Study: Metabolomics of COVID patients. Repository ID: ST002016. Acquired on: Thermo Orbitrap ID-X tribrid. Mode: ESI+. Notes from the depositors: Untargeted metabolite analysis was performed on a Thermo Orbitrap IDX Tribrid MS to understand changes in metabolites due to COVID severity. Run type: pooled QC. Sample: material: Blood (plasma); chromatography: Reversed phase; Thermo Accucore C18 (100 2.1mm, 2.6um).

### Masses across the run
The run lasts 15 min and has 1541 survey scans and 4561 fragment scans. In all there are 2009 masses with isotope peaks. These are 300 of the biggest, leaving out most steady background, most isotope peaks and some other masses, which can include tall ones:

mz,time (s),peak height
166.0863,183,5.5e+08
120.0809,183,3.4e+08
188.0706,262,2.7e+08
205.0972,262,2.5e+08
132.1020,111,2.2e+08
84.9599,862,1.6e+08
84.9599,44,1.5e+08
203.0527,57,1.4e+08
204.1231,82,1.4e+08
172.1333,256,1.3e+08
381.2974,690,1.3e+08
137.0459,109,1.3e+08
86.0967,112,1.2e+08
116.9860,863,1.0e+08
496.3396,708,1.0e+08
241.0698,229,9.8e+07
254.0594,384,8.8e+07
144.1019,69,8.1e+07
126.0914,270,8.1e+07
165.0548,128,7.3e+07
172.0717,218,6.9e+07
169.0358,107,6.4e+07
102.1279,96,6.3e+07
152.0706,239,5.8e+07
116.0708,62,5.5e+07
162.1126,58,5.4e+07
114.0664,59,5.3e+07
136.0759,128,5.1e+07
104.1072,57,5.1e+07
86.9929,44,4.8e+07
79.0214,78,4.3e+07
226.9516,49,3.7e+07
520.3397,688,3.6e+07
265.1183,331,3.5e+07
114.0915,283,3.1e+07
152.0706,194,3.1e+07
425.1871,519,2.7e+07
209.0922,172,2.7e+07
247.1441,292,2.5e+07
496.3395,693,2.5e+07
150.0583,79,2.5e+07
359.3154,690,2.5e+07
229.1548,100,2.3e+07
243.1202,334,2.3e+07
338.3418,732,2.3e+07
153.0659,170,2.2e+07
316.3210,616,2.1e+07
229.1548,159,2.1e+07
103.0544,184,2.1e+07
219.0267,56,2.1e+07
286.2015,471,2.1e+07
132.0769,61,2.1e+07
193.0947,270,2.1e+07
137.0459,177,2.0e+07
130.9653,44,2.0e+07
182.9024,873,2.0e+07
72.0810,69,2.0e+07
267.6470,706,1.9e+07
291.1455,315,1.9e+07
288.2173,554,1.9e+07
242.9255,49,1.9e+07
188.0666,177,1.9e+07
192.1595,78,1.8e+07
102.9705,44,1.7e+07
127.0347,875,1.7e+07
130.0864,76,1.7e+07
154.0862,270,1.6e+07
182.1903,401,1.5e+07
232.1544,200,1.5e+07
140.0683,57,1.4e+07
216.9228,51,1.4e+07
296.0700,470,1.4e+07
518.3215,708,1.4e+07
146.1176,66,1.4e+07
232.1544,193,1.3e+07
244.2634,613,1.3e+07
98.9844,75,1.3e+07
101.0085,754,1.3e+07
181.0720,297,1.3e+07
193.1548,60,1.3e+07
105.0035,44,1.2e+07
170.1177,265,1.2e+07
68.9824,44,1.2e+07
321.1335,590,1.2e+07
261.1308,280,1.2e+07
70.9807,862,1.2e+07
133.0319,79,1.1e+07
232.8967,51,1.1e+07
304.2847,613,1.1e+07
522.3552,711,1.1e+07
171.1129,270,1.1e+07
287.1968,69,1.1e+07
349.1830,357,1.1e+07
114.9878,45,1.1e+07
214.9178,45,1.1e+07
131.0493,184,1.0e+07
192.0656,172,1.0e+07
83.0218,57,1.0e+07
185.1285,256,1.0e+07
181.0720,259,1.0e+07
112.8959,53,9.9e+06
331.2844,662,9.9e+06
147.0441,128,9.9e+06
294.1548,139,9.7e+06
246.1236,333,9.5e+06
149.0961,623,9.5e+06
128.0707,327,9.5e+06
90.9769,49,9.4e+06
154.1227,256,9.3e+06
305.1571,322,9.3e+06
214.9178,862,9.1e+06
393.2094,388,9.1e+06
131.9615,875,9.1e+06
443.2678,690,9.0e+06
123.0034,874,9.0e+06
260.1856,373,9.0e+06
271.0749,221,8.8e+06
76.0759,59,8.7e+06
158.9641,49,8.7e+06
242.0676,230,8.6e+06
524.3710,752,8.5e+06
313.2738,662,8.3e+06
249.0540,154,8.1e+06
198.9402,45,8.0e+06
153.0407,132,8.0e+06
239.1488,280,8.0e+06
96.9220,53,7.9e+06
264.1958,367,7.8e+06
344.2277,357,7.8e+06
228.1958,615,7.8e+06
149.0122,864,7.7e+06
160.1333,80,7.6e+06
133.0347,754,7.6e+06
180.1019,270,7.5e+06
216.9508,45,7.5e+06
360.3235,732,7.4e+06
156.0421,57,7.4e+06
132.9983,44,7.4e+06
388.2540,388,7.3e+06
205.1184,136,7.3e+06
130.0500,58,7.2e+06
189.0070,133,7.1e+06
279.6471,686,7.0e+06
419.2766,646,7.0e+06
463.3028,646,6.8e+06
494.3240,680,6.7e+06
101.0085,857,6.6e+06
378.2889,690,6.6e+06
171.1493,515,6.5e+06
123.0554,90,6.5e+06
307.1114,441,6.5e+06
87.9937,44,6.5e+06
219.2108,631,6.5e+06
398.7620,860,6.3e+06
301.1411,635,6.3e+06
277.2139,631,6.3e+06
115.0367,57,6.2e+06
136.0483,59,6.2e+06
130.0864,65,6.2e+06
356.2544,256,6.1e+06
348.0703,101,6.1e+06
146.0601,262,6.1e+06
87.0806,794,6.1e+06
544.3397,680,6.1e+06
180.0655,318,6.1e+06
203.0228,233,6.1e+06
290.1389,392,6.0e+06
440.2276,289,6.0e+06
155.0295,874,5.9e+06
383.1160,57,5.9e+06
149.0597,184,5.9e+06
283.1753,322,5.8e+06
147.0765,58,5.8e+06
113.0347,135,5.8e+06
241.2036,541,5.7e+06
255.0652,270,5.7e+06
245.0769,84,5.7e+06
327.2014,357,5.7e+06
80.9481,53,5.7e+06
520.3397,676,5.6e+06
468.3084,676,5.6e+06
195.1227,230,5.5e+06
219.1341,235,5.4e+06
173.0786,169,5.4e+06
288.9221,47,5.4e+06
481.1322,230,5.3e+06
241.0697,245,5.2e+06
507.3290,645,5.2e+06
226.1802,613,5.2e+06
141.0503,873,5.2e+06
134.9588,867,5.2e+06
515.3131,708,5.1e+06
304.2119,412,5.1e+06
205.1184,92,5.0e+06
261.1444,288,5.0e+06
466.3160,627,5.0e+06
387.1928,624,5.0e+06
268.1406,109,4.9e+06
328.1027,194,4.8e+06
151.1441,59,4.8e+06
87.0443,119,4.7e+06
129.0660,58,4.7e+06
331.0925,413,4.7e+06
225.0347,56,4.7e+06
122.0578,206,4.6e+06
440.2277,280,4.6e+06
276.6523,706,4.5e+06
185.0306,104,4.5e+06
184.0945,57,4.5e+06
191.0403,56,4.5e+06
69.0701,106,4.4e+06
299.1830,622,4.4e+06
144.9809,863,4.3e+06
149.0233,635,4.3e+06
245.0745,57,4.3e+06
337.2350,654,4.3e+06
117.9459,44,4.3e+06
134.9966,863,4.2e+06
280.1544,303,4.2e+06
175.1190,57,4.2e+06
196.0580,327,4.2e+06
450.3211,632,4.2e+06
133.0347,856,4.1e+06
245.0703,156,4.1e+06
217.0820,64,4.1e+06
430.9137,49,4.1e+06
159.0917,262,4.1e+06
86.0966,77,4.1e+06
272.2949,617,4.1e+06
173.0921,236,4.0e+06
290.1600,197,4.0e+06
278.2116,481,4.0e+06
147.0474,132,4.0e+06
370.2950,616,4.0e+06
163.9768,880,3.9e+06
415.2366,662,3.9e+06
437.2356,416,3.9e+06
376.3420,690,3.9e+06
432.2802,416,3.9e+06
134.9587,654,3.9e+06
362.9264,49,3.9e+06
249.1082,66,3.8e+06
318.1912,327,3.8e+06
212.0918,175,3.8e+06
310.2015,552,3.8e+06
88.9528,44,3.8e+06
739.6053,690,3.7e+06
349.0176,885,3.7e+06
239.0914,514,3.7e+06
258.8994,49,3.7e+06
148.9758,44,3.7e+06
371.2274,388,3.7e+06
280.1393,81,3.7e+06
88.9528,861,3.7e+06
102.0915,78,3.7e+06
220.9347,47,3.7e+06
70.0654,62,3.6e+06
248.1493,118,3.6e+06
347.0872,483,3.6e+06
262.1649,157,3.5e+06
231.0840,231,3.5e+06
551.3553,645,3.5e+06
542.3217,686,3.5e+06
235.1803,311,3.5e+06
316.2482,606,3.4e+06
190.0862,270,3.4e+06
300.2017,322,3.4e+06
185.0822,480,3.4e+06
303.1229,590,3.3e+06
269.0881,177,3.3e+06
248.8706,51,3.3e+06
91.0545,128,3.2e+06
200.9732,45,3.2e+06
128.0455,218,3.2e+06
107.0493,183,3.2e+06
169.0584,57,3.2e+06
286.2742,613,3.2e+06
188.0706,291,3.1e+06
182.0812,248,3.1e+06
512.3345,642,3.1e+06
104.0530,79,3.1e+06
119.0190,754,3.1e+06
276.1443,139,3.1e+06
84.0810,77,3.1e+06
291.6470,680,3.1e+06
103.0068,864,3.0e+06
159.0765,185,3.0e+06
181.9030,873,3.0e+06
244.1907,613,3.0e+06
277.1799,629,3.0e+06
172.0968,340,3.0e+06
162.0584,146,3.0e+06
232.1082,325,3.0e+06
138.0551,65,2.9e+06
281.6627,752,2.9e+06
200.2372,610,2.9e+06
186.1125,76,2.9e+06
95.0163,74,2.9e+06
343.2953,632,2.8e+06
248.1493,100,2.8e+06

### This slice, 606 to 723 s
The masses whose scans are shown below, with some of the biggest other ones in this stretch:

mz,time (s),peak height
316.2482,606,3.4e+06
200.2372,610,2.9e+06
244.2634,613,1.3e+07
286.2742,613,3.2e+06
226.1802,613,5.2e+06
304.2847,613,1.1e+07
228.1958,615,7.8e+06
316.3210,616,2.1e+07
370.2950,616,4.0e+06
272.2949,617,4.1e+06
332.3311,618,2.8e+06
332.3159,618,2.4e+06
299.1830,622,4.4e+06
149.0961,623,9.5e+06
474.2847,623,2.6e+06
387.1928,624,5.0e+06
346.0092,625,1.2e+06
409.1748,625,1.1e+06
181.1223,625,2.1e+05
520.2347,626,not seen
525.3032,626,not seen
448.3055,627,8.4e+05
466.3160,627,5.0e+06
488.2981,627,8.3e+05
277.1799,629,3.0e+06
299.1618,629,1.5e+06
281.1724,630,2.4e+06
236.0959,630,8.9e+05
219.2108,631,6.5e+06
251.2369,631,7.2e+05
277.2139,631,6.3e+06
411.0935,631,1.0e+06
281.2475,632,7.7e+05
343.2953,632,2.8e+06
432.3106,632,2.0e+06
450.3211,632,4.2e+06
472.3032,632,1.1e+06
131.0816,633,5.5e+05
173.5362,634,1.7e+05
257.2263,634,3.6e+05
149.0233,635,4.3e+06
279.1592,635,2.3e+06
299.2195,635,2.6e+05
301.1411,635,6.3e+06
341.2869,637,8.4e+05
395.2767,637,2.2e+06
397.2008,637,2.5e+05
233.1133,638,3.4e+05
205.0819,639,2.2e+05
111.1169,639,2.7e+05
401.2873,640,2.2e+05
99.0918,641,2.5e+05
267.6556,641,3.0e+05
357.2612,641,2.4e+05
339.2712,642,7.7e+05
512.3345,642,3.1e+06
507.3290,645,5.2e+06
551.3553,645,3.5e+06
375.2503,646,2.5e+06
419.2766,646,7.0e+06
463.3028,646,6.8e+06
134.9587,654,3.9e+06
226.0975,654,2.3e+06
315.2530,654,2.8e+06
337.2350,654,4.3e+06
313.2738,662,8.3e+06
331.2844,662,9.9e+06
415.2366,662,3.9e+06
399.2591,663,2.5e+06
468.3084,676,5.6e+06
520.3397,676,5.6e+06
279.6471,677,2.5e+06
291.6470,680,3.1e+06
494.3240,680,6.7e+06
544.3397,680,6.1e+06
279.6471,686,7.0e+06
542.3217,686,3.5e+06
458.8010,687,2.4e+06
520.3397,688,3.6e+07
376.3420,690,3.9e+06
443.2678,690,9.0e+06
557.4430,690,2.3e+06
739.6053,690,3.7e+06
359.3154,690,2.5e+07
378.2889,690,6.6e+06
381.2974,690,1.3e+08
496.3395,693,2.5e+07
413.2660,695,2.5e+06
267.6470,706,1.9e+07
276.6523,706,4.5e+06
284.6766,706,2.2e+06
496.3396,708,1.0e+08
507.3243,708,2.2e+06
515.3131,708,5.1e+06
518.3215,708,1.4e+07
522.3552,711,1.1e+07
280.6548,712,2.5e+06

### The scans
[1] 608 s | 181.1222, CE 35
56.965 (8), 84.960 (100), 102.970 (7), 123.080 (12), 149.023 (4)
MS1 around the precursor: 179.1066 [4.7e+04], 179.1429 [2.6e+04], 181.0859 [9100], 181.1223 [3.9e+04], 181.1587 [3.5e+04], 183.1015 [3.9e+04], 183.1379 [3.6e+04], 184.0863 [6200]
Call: Tentative composition C11H17O2+. This spectrum alone may not be enough to confirm it. Some main peaks are unassigned, so the spectrum may be mixed. The spectrum may be mixed.

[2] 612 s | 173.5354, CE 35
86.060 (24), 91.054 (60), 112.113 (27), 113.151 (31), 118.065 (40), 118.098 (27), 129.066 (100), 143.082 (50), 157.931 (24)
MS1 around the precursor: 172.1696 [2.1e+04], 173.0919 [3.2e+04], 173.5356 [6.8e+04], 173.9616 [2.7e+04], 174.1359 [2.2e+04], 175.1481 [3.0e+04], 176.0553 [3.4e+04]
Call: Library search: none. No formula scored well. The spectrum may be mixed.

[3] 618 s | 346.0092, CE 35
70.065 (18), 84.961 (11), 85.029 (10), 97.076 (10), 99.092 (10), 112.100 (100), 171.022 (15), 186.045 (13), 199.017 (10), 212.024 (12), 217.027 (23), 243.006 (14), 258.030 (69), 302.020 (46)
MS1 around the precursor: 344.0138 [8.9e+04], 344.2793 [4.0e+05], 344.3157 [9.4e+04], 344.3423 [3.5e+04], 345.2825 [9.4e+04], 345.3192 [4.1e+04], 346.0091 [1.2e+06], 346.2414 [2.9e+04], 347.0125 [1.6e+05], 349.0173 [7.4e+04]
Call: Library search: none. No formula scored well. Losses from the precursor: CO2 to 302.020. Small ions: 99.092 C5H11N2+, 97.076 C5H9N2+, 85.029 C4H5O2+, 70.065 C4H8N+.

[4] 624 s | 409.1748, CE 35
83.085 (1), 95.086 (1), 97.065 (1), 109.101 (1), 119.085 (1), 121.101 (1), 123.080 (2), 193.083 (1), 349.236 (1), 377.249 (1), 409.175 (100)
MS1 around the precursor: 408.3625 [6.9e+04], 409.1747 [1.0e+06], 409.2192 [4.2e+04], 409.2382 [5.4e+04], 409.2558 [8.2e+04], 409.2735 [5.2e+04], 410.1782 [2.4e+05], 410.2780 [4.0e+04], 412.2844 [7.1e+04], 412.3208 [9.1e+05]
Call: Tentative composition C21H26N2NaO5+. This ion alone may not settle the call.
Annotated peaks: m/z 409.175 precursor; m/z 193.083 C9H14NaO3+; m/z 123.080 C8H11O+; m/z 121.101 C9H13+; m/z 119.085 C9H11+; m/z 109.101 C8H13+; m/z 97.065 C6H9O+; m/z 95.086 C7H11+; m/z 83.085 C6H11+

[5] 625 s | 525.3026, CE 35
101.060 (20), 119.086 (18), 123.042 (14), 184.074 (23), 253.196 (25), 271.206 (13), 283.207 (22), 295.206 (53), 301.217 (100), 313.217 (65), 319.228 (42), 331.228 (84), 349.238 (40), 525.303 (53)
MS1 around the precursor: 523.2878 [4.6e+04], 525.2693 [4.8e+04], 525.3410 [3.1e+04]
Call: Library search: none. No formula scored well. Small ions: 119.086 C9H11+, 101.060 C5H9O2+.

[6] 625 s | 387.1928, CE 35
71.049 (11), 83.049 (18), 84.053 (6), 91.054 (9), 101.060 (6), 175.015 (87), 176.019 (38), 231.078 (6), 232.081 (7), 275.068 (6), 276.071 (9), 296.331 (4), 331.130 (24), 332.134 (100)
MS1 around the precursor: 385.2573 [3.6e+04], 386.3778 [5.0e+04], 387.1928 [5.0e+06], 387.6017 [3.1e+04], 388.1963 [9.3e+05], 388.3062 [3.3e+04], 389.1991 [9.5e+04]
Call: Tentative composition C21H27N2O5+. This scan alone may not settle the call.

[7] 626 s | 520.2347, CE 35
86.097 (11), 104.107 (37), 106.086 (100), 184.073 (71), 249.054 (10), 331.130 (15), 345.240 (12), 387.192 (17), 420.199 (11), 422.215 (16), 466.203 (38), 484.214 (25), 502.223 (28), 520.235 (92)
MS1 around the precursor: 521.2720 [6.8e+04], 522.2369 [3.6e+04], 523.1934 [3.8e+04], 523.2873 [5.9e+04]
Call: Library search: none. No formula scored well. Losses from the precursor: H2O to 502.223, 2 H2O to 484.214, 3 H2O to 466.203. Small ions: 106.086 C4H12NO2+, 104.107 C5H14NO+, 86.097 C5H12N+.

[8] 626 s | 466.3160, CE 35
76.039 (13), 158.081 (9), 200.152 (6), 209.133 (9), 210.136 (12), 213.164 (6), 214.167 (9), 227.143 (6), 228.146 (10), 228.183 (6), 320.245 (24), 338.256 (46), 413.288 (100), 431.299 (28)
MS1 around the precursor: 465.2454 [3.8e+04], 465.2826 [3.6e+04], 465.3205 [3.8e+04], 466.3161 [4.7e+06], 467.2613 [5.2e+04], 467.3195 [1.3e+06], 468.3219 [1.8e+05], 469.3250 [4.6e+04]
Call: Composition C26H44NO6+; not identified further.

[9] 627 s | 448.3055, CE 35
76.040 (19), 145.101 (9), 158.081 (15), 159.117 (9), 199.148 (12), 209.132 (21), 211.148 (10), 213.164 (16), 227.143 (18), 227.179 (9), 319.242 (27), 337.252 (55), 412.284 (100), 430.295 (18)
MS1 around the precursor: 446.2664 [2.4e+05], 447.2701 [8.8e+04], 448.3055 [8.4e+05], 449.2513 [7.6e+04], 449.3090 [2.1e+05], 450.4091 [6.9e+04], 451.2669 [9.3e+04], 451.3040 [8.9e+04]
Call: Putatively glycocholic acid (C26H43NO6, [M+H-H2O]+): CC(CCC(=O)NCC(=O)O)C1CCC2C3C(O)CC4CC(O)CCC4(C)C3CC(O)C12C.
Annotated peaks: m/z 430.295 C26H40NO4+ (H2O lost); m/z 412.284 C26H38NO3+ (2 H2O lost); m/z 337.252 C24H33O+; m/z 319.242 C24H31+; m/z 227.179 C17H23+; m/z 227.143 C16H19O+; m/z 213.164 C16H21+; m/z 211.148 C16H19+; m/z 209.132 C16H17+; m/z 199.148 C15H19+; m/z 159.117 C12H15+; m/z 158.081 C7H12NO3+ (*C(C)CCC(=O)NCC(=O)O); m/z 145.101 C11H13+; m/z 76.040 C2H6NO2+

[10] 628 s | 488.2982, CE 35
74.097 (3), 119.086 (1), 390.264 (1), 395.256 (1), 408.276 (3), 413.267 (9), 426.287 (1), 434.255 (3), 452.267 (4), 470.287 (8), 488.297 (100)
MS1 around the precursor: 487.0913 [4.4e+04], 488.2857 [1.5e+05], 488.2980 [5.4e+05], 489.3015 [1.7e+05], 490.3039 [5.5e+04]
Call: C26H43NNaO6+; most likely C26H43NO6 as [M+Na]+. No structure assigned. Class: Steroids and steroid derivatives.
Structure candidates for C26H43NO6 [M+Na]+, most likely first: CC(CCC(=O)NCC(=O)O)C1CCC2C3(O)CCC4CC(O)CCC4(C)C3CC(O)C12C, p=0.26; glycocholic acid, CC(CCC(=O)NCC(=O)O)C1CCC2C3C(O)CC4CC(O)CCC4(C)C3CC(O)C12C, p=0.08; glycohyocholic acid, CC(CCC(=O)NCC(=O)O)C1CCC2C3C(O)C(O)C4CC(O)CCC4(C)C3CCC12C, p=0.08; CC(CCC(=O)NCC(=O)O)C1CCC2C3CC(O)C4CC(O)CCC4(C)C3CC(O)C12C, p=0.08; not listed, p=0.50
Annotated peaks: m/z 488.297 precursor; m/z 470.287 C26H41NNaO5+ (H2O lost); m/z 413.267 C24H38NaO4+ (C2H5NO2 lost); m/z 408.276 C23H38NO5+ (C3H5NaO lost); m/z 395.256 C24H36NaO3+ (C2H7NO3 lost); m/z 390.264 C23H36NO4+ (C3H7NaO2 lost); m/z 119.086 C9H11+; m/z 74.097 C4H12N+

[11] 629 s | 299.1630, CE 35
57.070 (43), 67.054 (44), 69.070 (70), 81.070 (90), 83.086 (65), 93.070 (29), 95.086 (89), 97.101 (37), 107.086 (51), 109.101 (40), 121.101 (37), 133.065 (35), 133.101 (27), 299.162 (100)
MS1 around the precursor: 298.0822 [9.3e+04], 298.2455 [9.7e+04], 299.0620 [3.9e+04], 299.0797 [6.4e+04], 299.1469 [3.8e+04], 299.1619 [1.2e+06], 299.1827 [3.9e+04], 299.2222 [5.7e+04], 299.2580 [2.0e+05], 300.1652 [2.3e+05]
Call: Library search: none. No formula scored well. Small ions: 133.101 C10H13+, 121.101 C9H13+, 109.101 C8H13+, 107.086 C8H11+, 97.101 C7H13+, 95.086 C7H11+, 93.070 C7H9+, 83.086 C6H11+, 81.070 C6H9+, 69.070 C5H9+, 67.054 C5H7+, 57.070 C4H9+.

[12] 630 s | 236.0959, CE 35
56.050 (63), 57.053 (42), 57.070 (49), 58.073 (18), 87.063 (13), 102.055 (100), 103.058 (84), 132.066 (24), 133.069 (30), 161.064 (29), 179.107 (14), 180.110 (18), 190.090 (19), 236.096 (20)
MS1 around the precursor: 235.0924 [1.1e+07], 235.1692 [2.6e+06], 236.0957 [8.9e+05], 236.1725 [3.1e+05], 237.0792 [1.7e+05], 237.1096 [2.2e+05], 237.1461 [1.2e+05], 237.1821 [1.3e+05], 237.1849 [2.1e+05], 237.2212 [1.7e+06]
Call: [M+H]+ of C8H14N2O6; best candidate, uncertain: Ethylenediaminetriacetic acid, O=C(O)CNCCN(CC(=O)O)CC(=O)O. Class: Carboxylic acids and derivatives. What was isolated is the M+1 isotope of that ion.

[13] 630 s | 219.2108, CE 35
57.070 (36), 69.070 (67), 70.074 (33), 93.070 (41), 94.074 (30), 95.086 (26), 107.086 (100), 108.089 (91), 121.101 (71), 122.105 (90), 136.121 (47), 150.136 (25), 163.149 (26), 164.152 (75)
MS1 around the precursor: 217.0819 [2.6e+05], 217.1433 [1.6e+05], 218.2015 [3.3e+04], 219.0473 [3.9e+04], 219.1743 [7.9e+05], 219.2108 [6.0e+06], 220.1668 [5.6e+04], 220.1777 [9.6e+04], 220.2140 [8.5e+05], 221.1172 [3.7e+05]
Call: Composition C16H27+; not identified further.
Annotated peaks: m/z 163.149 C12H19+ (C4H8 lost); m/z 121.101 C9H13+ (C7H14 lost); m/z 107.086 C8H11+; m/z 95.086 C7H11+; m/z 93.070 C7H9+; m/z 69.070 C5H9+; m/z 57.070 C4H9+

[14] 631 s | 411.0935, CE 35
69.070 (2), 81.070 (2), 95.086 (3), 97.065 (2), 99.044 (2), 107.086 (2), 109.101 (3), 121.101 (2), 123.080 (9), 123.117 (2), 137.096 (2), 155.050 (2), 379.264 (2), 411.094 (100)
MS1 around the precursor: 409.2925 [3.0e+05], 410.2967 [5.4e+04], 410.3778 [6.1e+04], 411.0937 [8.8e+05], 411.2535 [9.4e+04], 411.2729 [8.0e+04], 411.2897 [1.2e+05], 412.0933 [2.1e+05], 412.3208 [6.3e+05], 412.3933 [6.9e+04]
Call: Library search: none. Formula candidates: C19H15N4O7+, score 0.38. Small ions: 137.096 C9H13O+, 123.117 C9H15+, 123.080 C8H11O+, 121.101 C9H13+, 109.101 C8H13+, 107.086 C8H11+, 99.044 C5H7O2+, 97.065 C6H9O+, 95.086 C7H11+, 81.070 C6H9+, 69.070 C5H9+.

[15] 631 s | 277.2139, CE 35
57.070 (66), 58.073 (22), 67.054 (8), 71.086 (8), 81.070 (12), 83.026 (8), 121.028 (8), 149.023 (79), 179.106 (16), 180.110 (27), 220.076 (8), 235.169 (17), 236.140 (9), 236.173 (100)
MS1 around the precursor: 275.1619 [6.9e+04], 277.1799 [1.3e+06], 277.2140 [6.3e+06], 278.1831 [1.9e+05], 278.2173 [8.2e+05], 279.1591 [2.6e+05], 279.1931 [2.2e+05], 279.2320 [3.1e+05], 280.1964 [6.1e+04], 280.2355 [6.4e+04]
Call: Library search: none. No formula scored well. Small ions: 81.070 C6H9+, 71.086 C5H11+, 67.054 C5H7+, 57.070 C4H9+.

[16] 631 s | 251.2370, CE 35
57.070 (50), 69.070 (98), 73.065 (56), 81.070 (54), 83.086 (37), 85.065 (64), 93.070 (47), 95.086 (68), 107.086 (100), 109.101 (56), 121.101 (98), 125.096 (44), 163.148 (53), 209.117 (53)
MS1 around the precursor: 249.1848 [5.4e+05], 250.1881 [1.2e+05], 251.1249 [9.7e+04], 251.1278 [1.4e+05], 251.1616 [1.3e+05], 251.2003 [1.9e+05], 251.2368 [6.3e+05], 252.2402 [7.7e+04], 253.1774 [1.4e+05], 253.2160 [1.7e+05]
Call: Composition C17H31O+; not identified further.
Annotated peaks: m/z 163.148 C12H19+ (C5H12O lost); m/z 125.096 C8H13O+; m/z 121.101 C9H13+; m/z 109.101 C8H13+; m/z 107.086 C8H11+; m/z 95.086 C7H11+; m/z 93.070 C7H9+; m/z 85.065 C5H9O+; m/z 83.086 C6H11+; m/z 81.070 C6H9+; m/z 73.065 C4H9O+; m/z 69.070 C5H9+; m/z 57.070 C4H9+

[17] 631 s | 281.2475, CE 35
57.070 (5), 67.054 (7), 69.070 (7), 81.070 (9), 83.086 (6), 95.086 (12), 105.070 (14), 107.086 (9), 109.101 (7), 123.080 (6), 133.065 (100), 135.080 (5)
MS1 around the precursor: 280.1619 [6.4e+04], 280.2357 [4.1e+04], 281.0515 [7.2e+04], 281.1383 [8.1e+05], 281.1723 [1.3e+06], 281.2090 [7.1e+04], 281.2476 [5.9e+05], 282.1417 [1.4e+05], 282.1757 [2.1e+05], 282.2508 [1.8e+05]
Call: Composition C18H33O2+; not identified further. The spectrum may be mixed.

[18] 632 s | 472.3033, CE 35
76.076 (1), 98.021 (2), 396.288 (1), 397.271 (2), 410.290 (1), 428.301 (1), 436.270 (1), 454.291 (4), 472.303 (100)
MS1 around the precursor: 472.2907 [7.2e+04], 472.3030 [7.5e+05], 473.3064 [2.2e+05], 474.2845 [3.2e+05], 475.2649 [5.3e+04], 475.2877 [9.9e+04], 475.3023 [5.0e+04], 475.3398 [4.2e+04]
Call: [M+Na]+ of C26H43NO5; best candidate, uncertain: glycodeoxycholic acid, CC(CCC(=O)NCC(=O)O)C1CCC2C3CCC4CC(O)CCC4(C)C3CC(O)C12C. Class: Steroids and steroid derivatives.
Structure candidates for C26H43NO5 [M+Na]+, most likely first: glycodeoxycholic acid, CC(CCC(=O)NCC(=O)O)C1CCC2C3CCC4CC(O)CCC4(C)C3CC(O)C12C, p=0.52; Glycoursodeoxycholic acid, CC(CCC(=O)NCC(=O)O)C1CCC2C3C(O)CC4CC(O)CCC4(C)C3CCC12C, p=0.07; Glycohyodeoxycholic acid, CC(CCC(=O)NCC(=O)O)C1CCC2C3CC(O)C4CC(O)CCC4(C)C3CCC12C, p=0.04; not listed, p=0.37
Annotated peaks: m/z 472.303 precursor; m/z 410.290 C23H40NO5+ (C3H3Na lost); m/z 397.271 C24H38NaO3+ (C2H5NO2 lost); m/z 396.288 C24H39NNaO2+ (C2H4O3 lost); m/z 98.021 C2H5NNaO2+; m/z 76.076 C3H10NO+

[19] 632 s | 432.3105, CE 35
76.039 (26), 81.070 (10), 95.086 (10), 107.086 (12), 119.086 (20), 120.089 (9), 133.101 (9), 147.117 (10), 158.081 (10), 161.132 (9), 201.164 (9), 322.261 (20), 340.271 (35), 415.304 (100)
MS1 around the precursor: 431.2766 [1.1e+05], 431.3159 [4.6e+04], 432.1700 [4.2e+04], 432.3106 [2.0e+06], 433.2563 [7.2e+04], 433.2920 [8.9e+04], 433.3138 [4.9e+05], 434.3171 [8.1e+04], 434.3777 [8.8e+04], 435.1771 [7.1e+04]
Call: Tentative composition C26H42NO4+. Some main peaks are unassigned, so the spectrum may be mixed.

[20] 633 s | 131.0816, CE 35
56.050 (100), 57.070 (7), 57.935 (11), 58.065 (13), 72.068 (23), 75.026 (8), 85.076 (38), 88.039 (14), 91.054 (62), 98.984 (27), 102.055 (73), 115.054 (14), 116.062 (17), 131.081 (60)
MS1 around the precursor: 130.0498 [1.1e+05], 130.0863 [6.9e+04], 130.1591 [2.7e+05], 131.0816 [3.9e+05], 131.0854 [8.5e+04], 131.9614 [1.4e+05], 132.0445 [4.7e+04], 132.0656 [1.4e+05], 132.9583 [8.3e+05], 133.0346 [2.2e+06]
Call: C5H11N2O2+; most likely C5H10N2O2 as [M+H]+. No structure assigned. Class: Carboxylic acids and derivatives.
Structure candidates for C5H10N2O2 [M+H]+, most likely first: 2-imidazolidin-1-ylacetic acid, O=C(O)CN1CCNC1, p=0.33; piperazine-2-carboxylic acid, O=C(O)C1CNCCN1, p=0.07; not listed, p=0.60
Annotated peaks: m/z 131.081 precursor; m/z 102.055 C4H8NO2+ (CH3N lost); m/z 88.039 C3H6NO2+ (C2H5N lost); m/z 85.076 C4H9N2+ (CH2O2 lost); m/z 58.065 C3H8N+ (C2H3NO2 lost); m/z 57.070 C4H9+ (CH2N2O2 lost); m/z 56.050 C3H6N+ (C2H5NO2 lost)

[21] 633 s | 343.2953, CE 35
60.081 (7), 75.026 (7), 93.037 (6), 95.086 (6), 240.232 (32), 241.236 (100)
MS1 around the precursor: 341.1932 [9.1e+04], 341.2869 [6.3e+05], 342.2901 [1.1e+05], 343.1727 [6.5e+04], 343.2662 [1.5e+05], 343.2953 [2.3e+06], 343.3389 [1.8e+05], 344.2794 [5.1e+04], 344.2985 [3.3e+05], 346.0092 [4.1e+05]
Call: Tentative composition C19H39N2O3+. Some main peaks are unassigned, so the spectrum may be mixed.

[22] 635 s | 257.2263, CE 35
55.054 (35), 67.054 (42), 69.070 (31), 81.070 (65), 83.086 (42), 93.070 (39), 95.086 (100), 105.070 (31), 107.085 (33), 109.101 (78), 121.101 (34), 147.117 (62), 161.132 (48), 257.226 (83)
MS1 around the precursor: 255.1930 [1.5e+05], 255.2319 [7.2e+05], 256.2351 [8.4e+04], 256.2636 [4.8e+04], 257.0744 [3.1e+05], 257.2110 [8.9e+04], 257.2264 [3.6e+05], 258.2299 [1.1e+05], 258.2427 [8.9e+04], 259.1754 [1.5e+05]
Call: Composition C19H29+; not identified further.
Structure candidates, most likely first: Androstane-3,17-diol, CC12CCC3C(CCC4CC(O)CCC43C)C1CCC2O as [M+H-2H2O]+, p=0.16; CC12CCCC1C1CC=C3CC(O)CCC3(C)C1CC2 as [M+H-H2O]+, p=0.09; CC12CCCC=C1CCC1C2CCC2(C)C(O)CCC12 as [M+H-H2O]+, p=0.09; not listed, p=0.66
Annotated peaks: m/z 257.226 precursor; m/z 161.132 C12H17+ (C7H12 lost); m/z 147.117 C11H15+; m/z 121.101 C9H13+; m/z 109.101 C8H13+; m/z 107.085 C8H11+; m/z 105.070 C8H9+; m/z 95.086 C7H11+; m/z 93.070 C7H9+; m/z 83.086 C6H11+; m/z 81.070 C6H9+; m/z 69.070 C5H9+; m/z 67.054 C5H7+; m/z 55.054 C4H7+

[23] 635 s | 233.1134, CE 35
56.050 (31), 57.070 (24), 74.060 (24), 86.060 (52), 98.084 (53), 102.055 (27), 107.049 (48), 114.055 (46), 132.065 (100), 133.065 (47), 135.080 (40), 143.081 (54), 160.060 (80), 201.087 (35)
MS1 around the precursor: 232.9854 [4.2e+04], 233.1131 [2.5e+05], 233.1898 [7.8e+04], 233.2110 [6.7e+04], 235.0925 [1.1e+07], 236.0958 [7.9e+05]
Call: Tentative composition C9H17N2O5+.
Annotated peaks: m/z 201.087 C8H13N2O4+ (CH4O lost); m/z 160.060 C6H10NO4+ (C3H7NO lost); m/z 143.081 C6H11N2O2+ (C3H6O3 lost); m/z 132.065 C5H10NO3+; m/z 114.055 C5H8NO2+; m/z 107.049 C7H7O+; m/z 102.055 C4H8NO2+; m/z 86.060 C4H8NO+; m/z 74.060 C3H8NO+; m/z 57.070 C4H9+; m/z 56.050 C3H6N+

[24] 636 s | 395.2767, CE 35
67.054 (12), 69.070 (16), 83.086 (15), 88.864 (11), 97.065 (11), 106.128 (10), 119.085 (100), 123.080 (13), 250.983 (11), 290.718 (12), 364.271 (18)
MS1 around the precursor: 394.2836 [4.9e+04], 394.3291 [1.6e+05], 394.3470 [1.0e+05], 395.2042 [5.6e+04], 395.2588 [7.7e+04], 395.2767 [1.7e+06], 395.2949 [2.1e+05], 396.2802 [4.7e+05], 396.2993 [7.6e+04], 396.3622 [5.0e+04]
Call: Likely the lipid MG 18:1;O (C21H40O5, [M+Na]+). This ion alone may not settle the call.
Annotated peaks: m/z 123.080 C8H11O+; m/z 119.085 C9H11+; m/z 97.065 C6H9O+; m/z 83.086 C6H11+; m/z 69.070 C5H9+; m/z 67.054 C5H7+

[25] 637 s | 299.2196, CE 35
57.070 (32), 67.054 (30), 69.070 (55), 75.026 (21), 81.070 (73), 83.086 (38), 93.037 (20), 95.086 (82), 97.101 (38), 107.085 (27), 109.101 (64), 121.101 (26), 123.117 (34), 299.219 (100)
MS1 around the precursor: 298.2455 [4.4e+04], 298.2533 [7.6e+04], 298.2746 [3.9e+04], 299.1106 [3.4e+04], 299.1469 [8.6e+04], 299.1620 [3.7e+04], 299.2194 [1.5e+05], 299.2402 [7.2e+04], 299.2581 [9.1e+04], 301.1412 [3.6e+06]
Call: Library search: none. No formula scored well. Small ions: 121.101 C9H13+, 107.085 C8H11+, 97.101 C7H13+, 95.086 C7H11+, 83.086 C6H11+, 81.070 C6H9+, 69.070 C5H9+, 67.054 C5H7+, 57.070 C4H9+. The spectrum may be mixed.

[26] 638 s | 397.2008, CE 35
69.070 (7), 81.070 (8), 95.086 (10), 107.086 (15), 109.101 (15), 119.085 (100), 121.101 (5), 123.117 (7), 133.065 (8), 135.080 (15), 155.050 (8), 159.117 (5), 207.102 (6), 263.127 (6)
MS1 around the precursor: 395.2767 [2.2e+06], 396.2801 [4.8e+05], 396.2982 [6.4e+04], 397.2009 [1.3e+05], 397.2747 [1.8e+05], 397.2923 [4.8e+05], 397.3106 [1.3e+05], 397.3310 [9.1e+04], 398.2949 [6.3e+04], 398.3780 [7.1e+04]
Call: Composition C24H29O5+; not identified further.
Annotated peaks: m/z 263.127 C15H19O4+; m/z 207.102 C12H15O3+; m/z 159.117 C12H15+; m/z 155.050 C11H7O+; m/z 135.080 C9H11O+; m/z 133.065 C9H9O+; m/z 123.117 C9H15+; m/z 121.101 C9H13+; m/z 119.085 C9H11+; m/z 109.101 C8H13+; m/z 107.086 C8H11+; m/z 95.086 C7H11+; m/z 81.070 C6H9+; m/z 69.070 C5H9+

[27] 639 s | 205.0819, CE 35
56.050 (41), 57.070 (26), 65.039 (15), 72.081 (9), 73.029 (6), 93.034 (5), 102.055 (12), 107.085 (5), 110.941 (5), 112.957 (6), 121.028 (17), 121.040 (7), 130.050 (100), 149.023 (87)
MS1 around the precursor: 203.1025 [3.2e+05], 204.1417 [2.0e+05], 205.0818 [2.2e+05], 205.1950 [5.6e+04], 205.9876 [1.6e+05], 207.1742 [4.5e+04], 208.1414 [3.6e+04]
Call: C7H13N2O5+; most likely C7H12N2O5 as [M+H]+. No structure assigned. Class: Carboxylic acids and derivatives.
Structure candidates for C7H12N2O5 [M+H]+, most likely first: O=CN(CCNCC(=O)O)CC(=O)O (in silico), p=0.18; glycyl-glutamate, NCC(=O)NC(CCC(=O)O)C(=O)O, p=0.04; not listed, p=0.78
Annotated peaks: m/z 130.050 C5H8NO3+ (C2H5NO2 lost); m/z 121.040 C6H5N2O+; m/z 102.055 C4H8NO2+; m/z 93.034 C6H5O+; m/z 73.029 C3H5O2+; m/z 72.081 C4H10N+; m/z 65.039 C5H5+; m/z 57.070 C4H9+; m/z 56.050 C3H6N+

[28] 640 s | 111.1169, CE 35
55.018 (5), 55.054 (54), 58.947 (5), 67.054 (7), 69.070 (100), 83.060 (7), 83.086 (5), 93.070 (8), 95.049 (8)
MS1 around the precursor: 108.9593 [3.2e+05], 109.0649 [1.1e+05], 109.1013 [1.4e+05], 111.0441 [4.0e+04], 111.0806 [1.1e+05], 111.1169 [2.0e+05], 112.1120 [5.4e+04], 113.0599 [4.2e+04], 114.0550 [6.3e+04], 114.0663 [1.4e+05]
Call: Composition C8H15+; not identified further.
Annotated peaks: m/z 83.086 C6H11+ (C2H4 lost); m/z 69.070 C5H9+ (C3H6 lost); m/z 67.054 C5H7+ (C3H8 lost); m/z 55.054 C4H7+ (C4H8 lost)

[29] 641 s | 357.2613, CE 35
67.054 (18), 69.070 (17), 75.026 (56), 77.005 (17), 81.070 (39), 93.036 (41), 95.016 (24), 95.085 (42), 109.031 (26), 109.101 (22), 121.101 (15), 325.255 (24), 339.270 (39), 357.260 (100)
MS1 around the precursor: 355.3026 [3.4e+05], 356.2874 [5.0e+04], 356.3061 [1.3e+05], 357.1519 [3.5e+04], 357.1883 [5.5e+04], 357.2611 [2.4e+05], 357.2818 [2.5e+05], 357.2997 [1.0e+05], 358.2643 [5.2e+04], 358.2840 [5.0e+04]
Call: Composition C18H38NaO5+; not identified further. This ion alone may not settle the call. The spectrum may be mixed.

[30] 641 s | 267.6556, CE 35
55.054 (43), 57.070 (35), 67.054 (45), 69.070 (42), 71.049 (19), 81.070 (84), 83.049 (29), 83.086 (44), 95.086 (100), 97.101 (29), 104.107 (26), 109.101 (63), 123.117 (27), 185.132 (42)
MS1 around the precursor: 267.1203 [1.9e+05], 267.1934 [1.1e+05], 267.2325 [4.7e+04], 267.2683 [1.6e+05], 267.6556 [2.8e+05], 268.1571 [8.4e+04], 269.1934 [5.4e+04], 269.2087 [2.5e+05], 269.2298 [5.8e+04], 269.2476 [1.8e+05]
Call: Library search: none. No formula scored well. Small ions: 67.054 C5H7+, 57.070 C4H9+, 55.054 C4H7+. The spectrum may be mixed.

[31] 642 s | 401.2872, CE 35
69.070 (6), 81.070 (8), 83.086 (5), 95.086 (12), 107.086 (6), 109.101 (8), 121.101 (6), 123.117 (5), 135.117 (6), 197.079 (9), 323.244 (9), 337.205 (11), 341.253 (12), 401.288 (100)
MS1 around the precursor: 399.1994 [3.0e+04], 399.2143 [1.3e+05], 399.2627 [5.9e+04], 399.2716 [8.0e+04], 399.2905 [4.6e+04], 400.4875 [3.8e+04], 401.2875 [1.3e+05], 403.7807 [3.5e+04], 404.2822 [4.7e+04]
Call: Tentative composition C18H37N6O4+. This spectrum alone may not be enough to confirm it.
Annotated peaks: m/z 401.288 precursor; m/z 323.244 C17H31N4O2+ (CH6N2O2 lost); m/z 197.079 C6H9N6O2+; m/z 135.117 C10H15+; m/z 123.117 C9H15+; m/z 121.101 C9H13+; m/z 109.101 C8H13+; m/z 107.086 C8H11+; m/z 95.086 C7H11+; m/z 83.086 C6H11+; m/z 81.070 C6H9+; m/z 69.070 C5H9+

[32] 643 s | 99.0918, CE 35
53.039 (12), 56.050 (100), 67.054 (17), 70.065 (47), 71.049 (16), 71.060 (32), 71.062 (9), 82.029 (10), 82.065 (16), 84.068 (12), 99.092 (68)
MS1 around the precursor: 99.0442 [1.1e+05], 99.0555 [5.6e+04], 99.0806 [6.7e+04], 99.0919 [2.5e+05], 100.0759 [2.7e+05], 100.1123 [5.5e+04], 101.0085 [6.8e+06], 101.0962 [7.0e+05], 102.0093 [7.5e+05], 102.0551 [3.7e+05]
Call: Composition C5H11N2+; not identified further.
Annotated peaks: m/z 99.092 precursor; m/z 82.065 C5H8N+ (NH3 lost); m/z 71.060 C3H7N2+ (C2H4 lost); m/z 70.065 C4H8N+ (CH3N lost); m/z 56.050 C3H6N+ (C2H5N lost); m/z 53.039 C4H5+ (CH6N2 lost)

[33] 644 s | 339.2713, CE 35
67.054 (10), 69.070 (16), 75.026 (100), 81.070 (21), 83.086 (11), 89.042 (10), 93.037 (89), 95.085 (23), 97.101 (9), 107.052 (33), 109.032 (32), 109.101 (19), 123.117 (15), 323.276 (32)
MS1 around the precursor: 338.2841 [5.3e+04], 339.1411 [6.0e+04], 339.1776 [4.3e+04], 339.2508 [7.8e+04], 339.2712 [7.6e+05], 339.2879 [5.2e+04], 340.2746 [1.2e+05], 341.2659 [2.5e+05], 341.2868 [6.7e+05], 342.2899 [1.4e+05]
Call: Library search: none. Formula candidates: C21H39OS+, score 0.72. Assuming C21H39OS+: fragments: 123.117 C9H15+, 109.101 C8H13+, 107.052 C4H11OS+, 97.101 C7H13+, 95.085 C7H11+, 93.037 C3H9OS+, 89.042 C4H9S+, 83.086 C6H11+, 81.070 C6H9+, 75.026 C3H7S+, 69.070 C5H9+, 67.054 C5H7+.

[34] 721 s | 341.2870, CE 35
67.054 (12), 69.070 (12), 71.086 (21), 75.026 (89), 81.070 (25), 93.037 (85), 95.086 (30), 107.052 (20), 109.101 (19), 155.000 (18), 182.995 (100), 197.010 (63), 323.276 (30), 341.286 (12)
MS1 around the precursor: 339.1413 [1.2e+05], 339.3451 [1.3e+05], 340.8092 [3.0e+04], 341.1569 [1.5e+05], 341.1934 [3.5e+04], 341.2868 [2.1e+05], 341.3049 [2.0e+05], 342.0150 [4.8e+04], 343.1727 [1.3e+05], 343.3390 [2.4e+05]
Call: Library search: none. No formula scored well. Small ions: 109.101 C8H13+, 95.086 C7H11+, 81.070 C6H9+, 71.086 C5H11+, 69.070 C5H9+, 67.054 C5H7+. The spectrum may be mixed.

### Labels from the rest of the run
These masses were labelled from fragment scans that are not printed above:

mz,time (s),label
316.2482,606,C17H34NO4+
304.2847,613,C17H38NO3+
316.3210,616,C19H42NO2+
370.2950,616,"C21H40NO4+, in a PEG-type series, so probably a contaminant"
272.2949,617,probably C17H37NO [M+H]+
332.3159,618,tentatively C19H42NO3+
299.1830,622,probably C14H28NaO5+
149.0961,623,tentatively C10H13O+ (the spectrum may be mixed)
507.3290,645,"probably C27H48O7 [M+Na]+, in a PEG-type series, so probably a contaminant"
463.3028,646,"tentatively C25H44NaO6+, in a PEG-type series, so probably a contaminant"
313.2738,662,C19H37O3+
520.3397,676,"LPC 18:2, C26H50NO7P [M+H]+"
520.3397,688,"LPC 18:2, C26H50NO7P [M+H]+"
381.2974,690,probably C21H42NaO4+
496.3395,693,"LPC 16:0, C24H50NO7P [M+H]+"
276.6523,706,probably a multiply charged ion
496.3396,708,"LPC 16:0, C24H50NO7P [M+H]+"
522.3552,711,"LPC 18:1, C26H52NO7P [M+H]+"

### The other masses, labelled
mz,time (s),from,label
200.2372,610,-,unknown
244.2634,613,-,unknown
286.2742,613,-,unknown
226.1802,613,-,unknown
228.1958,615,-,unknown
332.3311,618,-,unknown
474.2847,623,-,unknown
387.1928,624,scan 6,tentatively C21H27N2O5+
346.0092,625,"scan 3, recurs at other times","unknown (perhaps background, or a peak's tail)"
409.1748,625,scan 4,tentatively C21H26N2NaO5+
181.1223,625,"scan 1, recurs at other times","tentatively C11H17O2+ (the spectrum may be mixed) (perhaps background, or a peak's tail)"
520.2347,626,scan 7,unknown
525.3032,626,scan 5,unknown
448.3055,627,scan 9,"putatively glycocholic acid, C26H43NO6 [M+H-H2O]+"
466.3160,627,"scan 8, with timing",probably [M+H]+ of the molecule that gives 488.2981 (C26H43NO6)
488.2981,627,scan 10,probably C26H43NO6 [M+Na]+
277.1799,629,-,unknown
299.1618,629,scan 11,unknown
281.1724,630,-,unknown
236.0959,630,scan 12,perhaps an isotope peak of C8H15N2O6+
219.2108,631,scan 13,C16H27+
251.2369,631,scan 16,C17H31O+
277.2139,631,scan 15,unknown
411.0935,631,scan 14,unknown
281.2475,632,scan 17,probably C18H33O2+ (the spectrum may be mixed)
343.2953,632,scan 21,tentatively C19H39N2O3+ (the spectrum may be mixed)
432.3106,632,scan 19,tentatively C26H42NO4+ (the spectrum may be mixed)
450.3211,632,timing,probably [M+H]+ of the molecule that gives 472.3032 (tentatively glycodeoxycholic acid)
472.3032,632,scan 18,"tentatively glycodeoxycholic acid, C26H43NO5 [M+Na]+"
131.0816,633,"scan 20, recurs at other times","probably C5H10N2O2 [M+H]+ (perhaps background, or a peak's tail)"
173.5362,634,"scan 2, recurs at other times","unknown (perhaps background, or a peak's tail)"
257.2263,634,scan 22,C19H29+
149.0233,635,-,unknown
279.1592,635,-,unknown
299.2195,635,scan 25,unknown
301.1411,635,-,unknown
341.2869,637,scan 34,unknown
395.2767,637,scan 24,"likely MG 18:1;O, C21H40O5 [M+Na]+"
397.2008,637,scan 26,C24H29O5+
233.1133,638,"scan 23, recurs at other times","tentatively C9H17N2O5+ (perhaps background, or a peak's tail)"
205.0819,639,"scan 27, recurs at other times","probably C7H12N2O5 [M+H]+ (perhaps background, or a peak's tail)"
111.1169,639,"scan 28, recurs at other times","C8H15+ (perhaps background, or a peak's tail)"
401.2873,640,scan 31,tentatively C18H37N6O4+
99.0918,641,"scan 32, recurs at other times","C5H11N2+ (perhaps background, or a peak's tail)"
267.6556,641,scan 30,unknown
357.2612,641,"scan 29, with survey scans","probably an isotope peak of 355.2661, and not the ion that its scan alone suggests"
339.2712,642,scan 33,unknown
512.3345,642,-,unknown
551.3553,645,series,"probably an ethoxylated polymer, in a series with steps of C2H4O"
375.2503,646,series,"probably an ethoxylated polymer, in a series with steps of C2H4O"
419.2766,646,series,"probably an ethoxylated polymer, in a series with steps of C2H4O"
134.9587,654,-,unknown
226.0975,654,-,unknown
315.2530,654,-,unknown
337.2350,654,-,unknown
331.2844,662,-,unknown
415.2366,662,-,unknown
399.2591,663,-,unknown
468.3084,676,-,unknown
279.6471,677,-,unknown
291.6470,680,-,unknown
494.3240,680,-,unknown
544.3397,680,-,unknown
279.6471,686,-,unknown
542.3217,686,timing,probably [M+Na]+ of the molecule that gives 520.3397 (LPC 18:2)
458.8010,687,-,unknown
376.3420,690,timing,probably [M+NH4]+ of the molecule that gives 381.2974 (C21H42O4)
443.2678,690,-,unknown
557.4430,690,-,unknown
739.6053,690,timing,probably [2M+Na]+ of the molecule that gives 381.2974 (C21H42O4)
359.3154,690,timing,probably [M+H]+ of the molecule that gives 381.2974 (C21H42O4)
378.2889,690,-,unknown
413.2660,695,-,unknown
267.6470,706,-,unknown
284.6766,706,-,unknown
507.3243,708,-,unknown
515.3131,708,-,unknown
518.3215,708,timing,probably [M+Na]+ of the molecule that gives 496.3396 (LPC 16:0)
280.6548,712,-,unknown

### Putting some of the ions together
- At 627 s, 2 masses probably come from one molecule, C26H43NO6: 488.2981 [M+Na]+ and 466.3160 [M+H]+.
- At 632 s, 2 masses probably come from one molecule, tentatively glycodeoxycholic acid (C26H43NO5): 472.3032 [M+Na]+ and 450.3211 [M+H]+.
- At 688 s, 2 masses probably come from one molecule, LPC 18:2 (C26H50NO7P): 520.3397 [M+H]+ and 542.3217 [M+Na]+.
- At 690 s, 4 masses probably come from one molecule, C21H42O4: 381.2974 [M+Na]+, 359.3154 [M+H]+, 376.3420 [M+NH4]+ and 739.6053 [2M+Na]+.
- At 708 s, 2 masses probably come from one molecule, LPC 16:0 (C24H50NO7P): 496.3396 [M+H]+ and 518.3215 [M+Na]+.